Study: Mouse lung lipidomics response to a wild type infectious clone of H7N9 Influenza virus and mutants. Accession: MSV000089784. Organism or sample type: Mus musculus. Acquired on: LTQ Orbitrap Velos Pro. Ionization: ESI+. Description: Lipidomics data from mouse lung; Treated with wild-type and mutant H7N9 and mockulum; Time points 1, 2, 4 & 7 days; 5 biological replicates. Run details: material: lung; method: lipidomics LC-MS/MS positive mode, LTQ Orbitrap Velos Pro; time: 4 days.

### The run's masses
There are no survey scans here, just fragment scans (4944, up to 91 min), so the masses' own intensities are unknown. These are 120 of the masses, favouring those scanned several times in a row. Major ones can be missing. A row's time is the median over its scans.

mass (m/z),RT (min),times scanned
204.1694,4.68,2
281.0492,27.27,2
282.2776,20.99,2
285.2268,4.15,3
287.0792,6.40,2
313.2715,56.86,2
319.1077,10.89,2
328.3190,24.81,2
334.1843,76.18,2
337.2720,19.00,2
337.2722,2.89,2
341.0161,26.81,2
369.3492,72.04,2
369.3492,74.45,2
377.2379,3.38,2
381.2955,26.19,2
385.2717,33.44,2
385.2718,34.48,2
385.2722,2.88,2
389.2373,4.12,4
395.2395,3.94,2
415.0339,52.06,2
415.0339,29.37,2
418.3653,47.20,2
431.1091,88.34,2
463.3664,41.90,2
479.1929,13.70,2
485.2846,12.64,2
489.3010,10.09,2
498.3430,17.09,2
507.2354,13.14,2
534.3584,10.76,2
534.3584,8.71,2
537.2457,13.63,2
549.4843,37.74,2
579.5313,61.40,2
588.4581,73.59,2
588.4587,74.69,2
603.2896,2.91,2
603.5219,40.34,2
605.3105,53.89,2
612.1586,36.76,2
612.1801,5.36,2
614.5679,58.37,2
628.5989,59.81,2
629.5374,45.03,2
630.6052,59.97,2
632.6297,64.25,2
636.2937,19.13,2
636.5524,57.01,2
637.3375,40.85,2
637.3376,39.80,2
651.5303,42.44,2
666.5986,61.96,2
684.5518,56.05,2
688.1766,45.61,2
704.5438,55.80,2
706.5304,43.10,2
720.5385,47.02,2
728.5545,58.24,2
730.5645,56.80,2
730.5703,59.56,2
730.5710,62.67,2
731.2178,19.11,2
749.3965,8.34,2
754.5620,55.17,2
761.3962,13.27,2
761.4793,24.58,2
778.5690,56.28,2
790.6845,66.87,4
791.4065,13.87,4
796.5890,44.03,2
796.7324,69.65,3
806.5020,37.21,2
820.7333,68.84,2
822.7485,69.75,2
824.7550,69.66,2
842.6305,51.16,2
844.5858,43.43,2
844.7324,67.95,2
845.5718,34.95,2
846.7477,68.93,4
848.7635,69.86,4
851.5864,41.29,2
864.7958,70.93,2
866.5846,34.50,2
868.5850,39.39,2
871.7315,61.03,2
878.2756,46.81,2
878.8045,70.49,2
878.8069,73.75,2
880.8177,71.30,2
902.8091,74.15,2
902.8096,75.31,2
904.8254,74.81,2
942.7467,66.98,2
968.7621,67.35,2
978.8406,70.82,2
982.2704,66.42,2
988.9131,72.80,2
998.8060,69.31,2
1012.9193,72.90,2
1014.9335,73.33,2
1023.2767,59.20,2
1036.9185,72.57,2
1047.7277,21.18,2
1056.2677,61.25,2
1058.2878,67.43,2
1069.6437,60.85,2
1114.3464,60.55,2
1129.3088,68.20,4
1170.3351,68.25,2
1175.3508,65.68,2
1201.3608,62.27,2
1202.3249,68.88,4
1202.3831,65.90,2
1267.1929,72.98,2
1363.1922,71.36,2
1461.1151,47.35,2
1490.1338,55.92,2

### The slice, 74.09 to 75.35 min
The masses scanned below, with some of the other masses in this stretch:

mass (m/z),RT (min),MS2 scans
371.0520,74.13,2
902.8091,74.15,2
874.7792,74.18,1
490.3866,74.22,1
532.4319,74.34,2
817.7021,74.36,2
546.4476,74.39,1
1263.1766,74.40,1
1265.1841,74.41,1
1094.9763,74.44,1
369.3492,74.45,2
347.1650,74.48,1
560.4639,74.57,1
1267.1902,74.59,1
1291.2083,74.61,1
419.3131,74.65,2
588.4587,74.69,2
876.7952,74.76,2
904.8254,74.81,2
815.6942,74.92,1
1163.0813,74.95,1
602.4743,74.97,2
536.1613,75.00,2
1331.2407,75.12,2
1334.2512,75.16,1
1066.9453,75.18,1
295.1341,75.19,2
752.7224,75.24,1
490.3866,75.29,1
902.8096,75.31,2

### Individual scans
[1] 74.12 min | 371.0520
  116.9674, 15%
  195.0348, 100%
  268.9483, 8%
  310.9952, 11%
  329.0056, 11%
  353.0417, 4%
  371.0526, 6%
Reads as metal adduct ion.

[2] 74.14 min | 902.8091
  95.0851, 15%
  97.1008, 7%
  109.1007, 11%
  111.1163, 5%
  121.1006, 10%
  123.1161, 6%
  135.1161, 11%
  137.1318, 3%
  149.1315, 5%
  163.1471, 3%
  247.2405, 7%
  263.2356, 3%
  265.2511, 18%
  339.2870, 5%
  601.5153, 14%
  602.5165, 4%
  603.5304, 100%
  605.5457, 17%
[M+NH4]+ of TG 54:3, C57H104O6 (rule-based lipid annotation). Sum composition; the individual chains are not resolved.
Fragment ions: 95.0851 = C7H11+; 97.1008 = C7H13+; 109.1007 = C8H13+; 111.1163 = C8H15+; 121.1006 = C9H13+; 123.1161 = C9H15+; 135.1161 = C10H15+; 149.1315 = C11H17+; 247.2405 = C18H31+; 265.2511 = C18H33O+; 339.2870 = C21H39O3+; 601.5153 = C39H69O4+; 603.5304 = C39H71O4+; 605.5457 = C39H73O4+

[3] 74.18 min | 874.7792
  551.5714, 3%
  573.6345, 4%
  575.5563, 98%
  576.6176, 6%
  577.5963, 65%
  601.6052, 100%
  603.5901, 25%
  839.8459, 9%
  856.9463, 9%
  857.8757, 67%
Tentative composition C55H104NO6+. This scan alone may not settle the call.

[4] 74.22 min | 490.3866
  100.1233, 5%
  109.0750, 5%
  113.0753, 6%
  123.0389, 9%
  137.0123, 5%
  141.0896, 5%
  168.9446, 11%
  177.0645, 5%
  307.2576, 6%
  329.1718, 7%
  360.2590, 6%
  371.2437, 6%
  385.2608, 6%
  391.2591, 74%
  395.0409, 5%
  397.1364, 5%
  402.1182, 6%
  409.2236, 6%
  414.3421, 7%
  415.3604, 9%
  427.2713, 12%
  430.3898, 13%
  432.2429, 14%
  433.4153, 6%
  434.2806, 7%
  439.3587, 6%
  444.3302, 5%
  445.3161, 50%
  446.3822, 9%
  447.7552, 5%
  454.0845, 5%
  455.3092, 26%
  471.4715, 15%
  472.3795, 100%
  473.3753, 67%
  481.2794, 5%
Tentative composition C30H52NO4+.

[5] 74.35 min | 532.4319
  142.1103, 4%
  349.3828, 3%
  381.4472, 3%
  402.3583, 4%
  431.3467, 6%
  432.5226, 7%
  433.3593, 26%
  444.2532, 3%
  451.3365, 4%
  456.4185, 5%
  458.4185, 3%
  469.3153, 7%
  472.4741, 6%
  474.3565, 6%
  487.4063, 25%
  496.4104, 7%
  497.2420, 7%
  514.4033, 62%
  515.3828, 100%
Tentative composition C33H58NO4+. This scan alone may not settle the call.

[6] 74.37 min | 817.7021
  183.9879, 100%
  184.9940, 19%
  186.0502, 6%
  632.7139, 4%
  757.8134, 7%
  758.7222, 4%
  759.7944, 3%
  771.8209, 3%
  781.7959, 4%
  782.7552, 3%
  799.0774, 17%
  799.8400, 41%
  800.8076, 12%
Tentative composition C47H96N2O6P+. The selected precursor is its M+2 isotope peak.

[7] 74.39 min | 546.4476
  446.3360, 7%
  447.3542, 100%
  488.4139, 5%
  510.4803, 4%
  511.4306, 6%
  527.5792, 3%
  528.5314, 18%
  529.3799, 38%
Tentative composition C34H60NO4+. This scan alone may not settle the call. Much of the strong signal is not assigned to this ion.

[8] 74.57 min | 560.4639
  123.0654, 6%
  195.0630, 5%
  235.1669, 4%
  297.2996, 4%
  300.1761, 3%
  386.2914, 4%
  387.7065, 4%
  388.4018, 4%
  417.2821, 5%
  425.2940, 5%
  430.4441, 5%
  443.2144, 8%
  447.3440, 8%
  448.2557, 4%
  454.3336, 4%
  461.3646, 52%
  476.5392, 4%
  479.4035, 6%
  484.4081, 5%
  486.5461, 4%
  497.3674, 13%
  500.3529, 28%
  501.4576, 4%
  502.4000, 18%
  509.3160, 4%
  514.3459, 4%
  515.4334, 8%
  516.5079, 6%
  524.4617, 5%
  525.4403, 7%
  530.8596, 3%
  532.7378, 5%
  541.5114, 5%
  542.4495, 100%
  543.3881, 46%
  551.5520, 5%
Tentative composition C35H62NO4+.

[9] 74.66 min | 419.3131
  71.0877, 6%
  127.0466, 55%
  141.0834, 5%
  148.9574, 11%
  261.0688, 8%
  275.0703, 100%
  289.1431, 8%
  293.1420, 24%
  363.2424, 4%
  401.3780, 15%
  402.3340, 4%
Composition C26H43O4+; not identified further. This scan alone may not settle the call. Much of the strong signal is not assigned to this ion.

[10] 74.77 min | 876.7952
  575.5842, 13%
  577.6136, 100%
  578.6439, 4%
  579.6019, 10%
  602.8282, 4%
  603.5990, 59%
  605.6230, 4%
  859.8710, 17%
Composition C55H106NO6+; not identified further. This scan alone may not settle the call.

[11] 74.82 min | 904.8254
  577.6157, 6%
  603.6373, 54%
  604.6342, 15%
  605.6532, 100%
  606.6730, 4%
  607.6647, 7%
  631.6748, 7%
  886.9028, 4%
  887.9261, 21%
Composition C57H110NO6+; not identified further. This scan alone may not settle the call.

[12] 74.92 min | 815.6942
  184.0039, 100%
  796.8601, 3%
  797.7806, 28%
Tentative composition C47H96N2O6P+. This scan alone may not settle the call.

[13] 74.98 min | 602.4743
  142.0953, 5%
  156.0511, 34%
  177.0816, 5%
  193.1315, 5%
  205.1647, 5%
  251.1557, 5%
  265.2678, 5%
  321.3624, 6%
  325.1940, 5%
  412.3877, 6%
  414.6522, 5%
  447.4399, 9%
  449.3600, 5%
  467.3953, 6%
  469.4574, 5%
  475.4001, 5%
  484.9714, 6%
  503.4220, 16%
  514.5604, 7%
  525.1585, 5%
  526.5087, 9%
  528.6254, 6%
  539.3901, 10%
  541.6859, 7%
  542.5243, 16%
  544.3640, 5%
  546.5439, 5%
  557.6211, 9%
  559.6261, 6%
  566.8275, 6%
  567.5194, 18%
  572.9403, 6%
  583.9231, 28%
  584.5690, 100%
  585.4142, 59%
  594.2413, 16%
Tentative composition C37H64NO5+. This scan alone may not settle the call.

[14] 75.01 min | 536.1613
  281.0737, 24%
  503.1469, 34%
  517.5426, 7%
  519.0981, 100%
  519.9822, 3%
Reads as siloxane background ion. This scan alone may not settle the call.

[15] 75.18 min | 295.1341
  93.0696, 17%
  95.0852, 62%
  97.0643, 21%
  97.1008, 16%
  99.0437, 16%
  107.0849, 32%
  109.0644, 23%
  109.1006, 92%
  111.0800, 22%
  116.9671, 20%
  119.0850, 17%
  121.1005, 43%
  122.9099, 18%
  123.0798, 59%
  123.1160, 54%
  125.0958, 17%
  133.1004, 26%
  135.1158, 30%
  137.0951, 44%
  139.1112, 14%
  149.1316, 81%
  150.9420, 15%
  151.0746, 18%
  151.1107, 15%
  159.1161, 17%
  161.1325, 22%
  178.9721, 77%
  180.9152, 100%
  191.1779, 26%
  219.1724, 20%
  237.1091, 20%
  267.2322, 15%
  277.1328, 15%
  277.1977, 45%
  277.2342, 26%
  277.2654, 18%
Fragments with one fitting formula: 159.1161 C12H15+, 151.1107 C10H15O+, 149.1316 C11H17+, 139.1112 C9H15O+, 137.0951 C9H13O+, 135.1158 C10H15+, 133.1004 C10H13+, 125.0958 C8H13O+, 123.1160 C9H15+, 123.0798 C8H11O+, 121.1005 C9H13+, 119.0850 C9H11+, 111.0800 C7H11O+, 109.1006 C8H13+, 109.0644 C7H9O+, 107.0849 C8H11+, 99.0437 C5H7O2+, 97.1008 C7H13+, 97.0643 C6H9O+, 95.0852 C7H11+, 93.0696 C7H9+.

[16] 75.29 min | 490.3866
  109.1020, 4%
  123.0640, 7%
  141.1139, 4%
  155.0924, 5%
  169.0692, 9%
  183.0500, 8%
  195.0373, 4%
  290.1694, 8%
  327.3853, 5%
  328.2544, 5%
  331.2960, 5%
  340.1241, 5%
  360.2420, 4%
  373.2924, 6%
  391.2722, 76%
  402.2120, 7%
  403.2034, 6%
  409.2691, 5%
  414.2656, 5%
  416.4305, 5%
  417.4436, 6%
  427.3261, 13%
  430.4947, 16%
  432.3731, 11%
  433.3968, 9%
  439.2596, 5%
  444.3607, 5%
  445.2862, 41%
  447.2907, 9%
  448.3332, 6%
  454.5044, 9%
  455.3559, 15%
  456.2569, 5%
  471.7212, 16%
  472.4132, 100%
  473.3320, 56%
Tentative composition C30H52NO4+. Much of the strong signal is not assigned to this ion.

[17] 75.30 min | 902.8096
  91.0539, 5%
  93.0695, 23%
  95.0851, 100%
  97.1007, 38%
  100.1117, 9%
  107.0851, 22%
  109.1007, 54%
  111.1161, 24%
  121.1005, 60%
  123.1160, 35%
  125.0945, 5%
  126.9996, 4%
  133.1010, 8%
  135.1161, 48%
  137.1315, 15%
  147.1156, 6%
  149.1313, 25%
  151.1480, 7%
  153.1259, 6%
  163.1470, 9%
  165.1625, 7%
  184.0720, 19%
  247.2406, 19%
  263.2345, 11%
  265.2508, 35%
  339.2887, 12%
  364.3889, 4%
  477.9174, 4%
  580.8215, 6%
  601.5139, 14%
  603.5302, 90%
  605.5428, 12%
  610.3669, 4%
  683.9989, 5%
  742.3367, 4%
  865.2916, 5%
triacylglycerol; TG 54:3; C57H104O6; [M+NH4]+.
Fragment ions: 91.0539 = C7H7+; 93.0695 = C7H9+; 95.0851 = C7H11+; 97.1007 = C7H13+; 100.1117 = C6H14N+; 107.0851 = C8H11+; 109.1007 = C8H13+; 111.1161 = C8H15+; 121.1005 = C9H13+; 123.1160 = C9H15+; 125.0945 = C8H13O+; 133.1010 = C10H13+; 135.1161 = C10H15+; 137.1315 = C10H17+; 147.1156 = C11H15+; 149.1313 = C11H17+; 151.1480 = C11H19+; 153.1259 = C10H17O+; 163.1470 = C12H19+; 165.1625 = C12H21+; 247.2406 = C18H31+; 265.2508 = C18H33O+; 339.2887 = C21H39O3+; 601.5139 = C39H69O4+; 603.5302 = C39H71O4+

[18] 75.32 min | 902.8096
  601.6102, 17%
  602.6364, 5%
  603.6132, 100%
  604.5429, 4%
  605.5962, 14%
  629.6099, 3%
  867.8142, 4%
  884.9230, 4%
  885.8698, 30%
Tentative composition C57H108NO6+.

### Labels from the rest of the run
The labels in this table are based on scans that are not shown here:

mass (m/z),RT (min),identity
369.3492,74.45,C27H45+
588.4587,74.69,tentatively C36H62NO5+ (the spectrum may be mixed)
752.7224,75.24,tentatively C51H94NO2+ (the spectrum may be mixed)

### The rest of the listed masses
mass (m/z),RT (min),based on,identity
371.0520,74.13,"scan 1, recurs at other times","probably a metal adduct ion (perhaps background, or a peak's tail)"
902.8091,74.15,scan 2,"TG 54:3, C57H104O6 [M+NH4]+"
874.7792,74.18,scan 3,tentatively C55H104NO6+
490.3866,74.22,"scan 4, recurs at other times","tentatively C30H52NO4+ (perhaps background, or a peak's tail)"
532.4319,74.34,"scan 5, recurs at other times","tentatively C33H58NO4+ (perhaps background, or a peak's tail)"
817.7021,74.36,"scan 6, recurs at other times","perhaps an isotope peak of C47H96N2O6P+ (perhaps background, or a peak's tail)"
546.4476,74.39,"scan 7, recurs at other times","tentatively C34H60NO4+ (the spectrum may be mixed) (perhaps background, or a peak's tail)"
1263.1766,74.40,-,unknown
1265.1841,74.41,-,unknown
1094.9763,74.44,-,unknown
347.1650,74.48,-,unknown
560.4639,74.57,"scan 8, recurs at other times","tentatively C35H62NO4+ (perhaps background, or a peak's tail)"
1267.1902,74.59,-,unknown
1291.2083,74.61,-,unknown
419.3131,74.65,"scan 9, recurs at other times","probably C26H43O4+ (the spectrum may be mixed) (perhaps background, or a peak's tail)"
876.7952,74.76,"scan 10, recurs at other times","probably C55H106NO6+ (perhaps background, or a peak's tail)"
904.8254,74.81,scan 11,probably C57H110NO6+
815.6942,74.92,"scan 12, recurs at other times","tentatively C47H96N2O6P+ (perhaps background, or a peak's tail)"
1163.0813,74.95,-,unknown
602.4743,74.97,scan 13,tentatively C37H64NO5+
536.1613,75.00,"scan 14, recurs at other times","probably a siloxane background ion (perhaps background, or a peak's tail)"
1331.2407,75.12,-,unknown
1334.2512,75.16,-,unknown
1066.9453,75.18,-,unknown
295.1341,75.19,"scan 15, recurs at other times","unknown (perhaps background, or a peak's tail)"
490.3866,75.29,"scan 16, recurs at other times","tentatively C30H52NO4+ (the spectrum may be mixed) (perhaps background, or a peak's tail)"
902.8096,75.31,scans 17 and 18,"TG 54:3, C57H104O6 [M+NH4]+"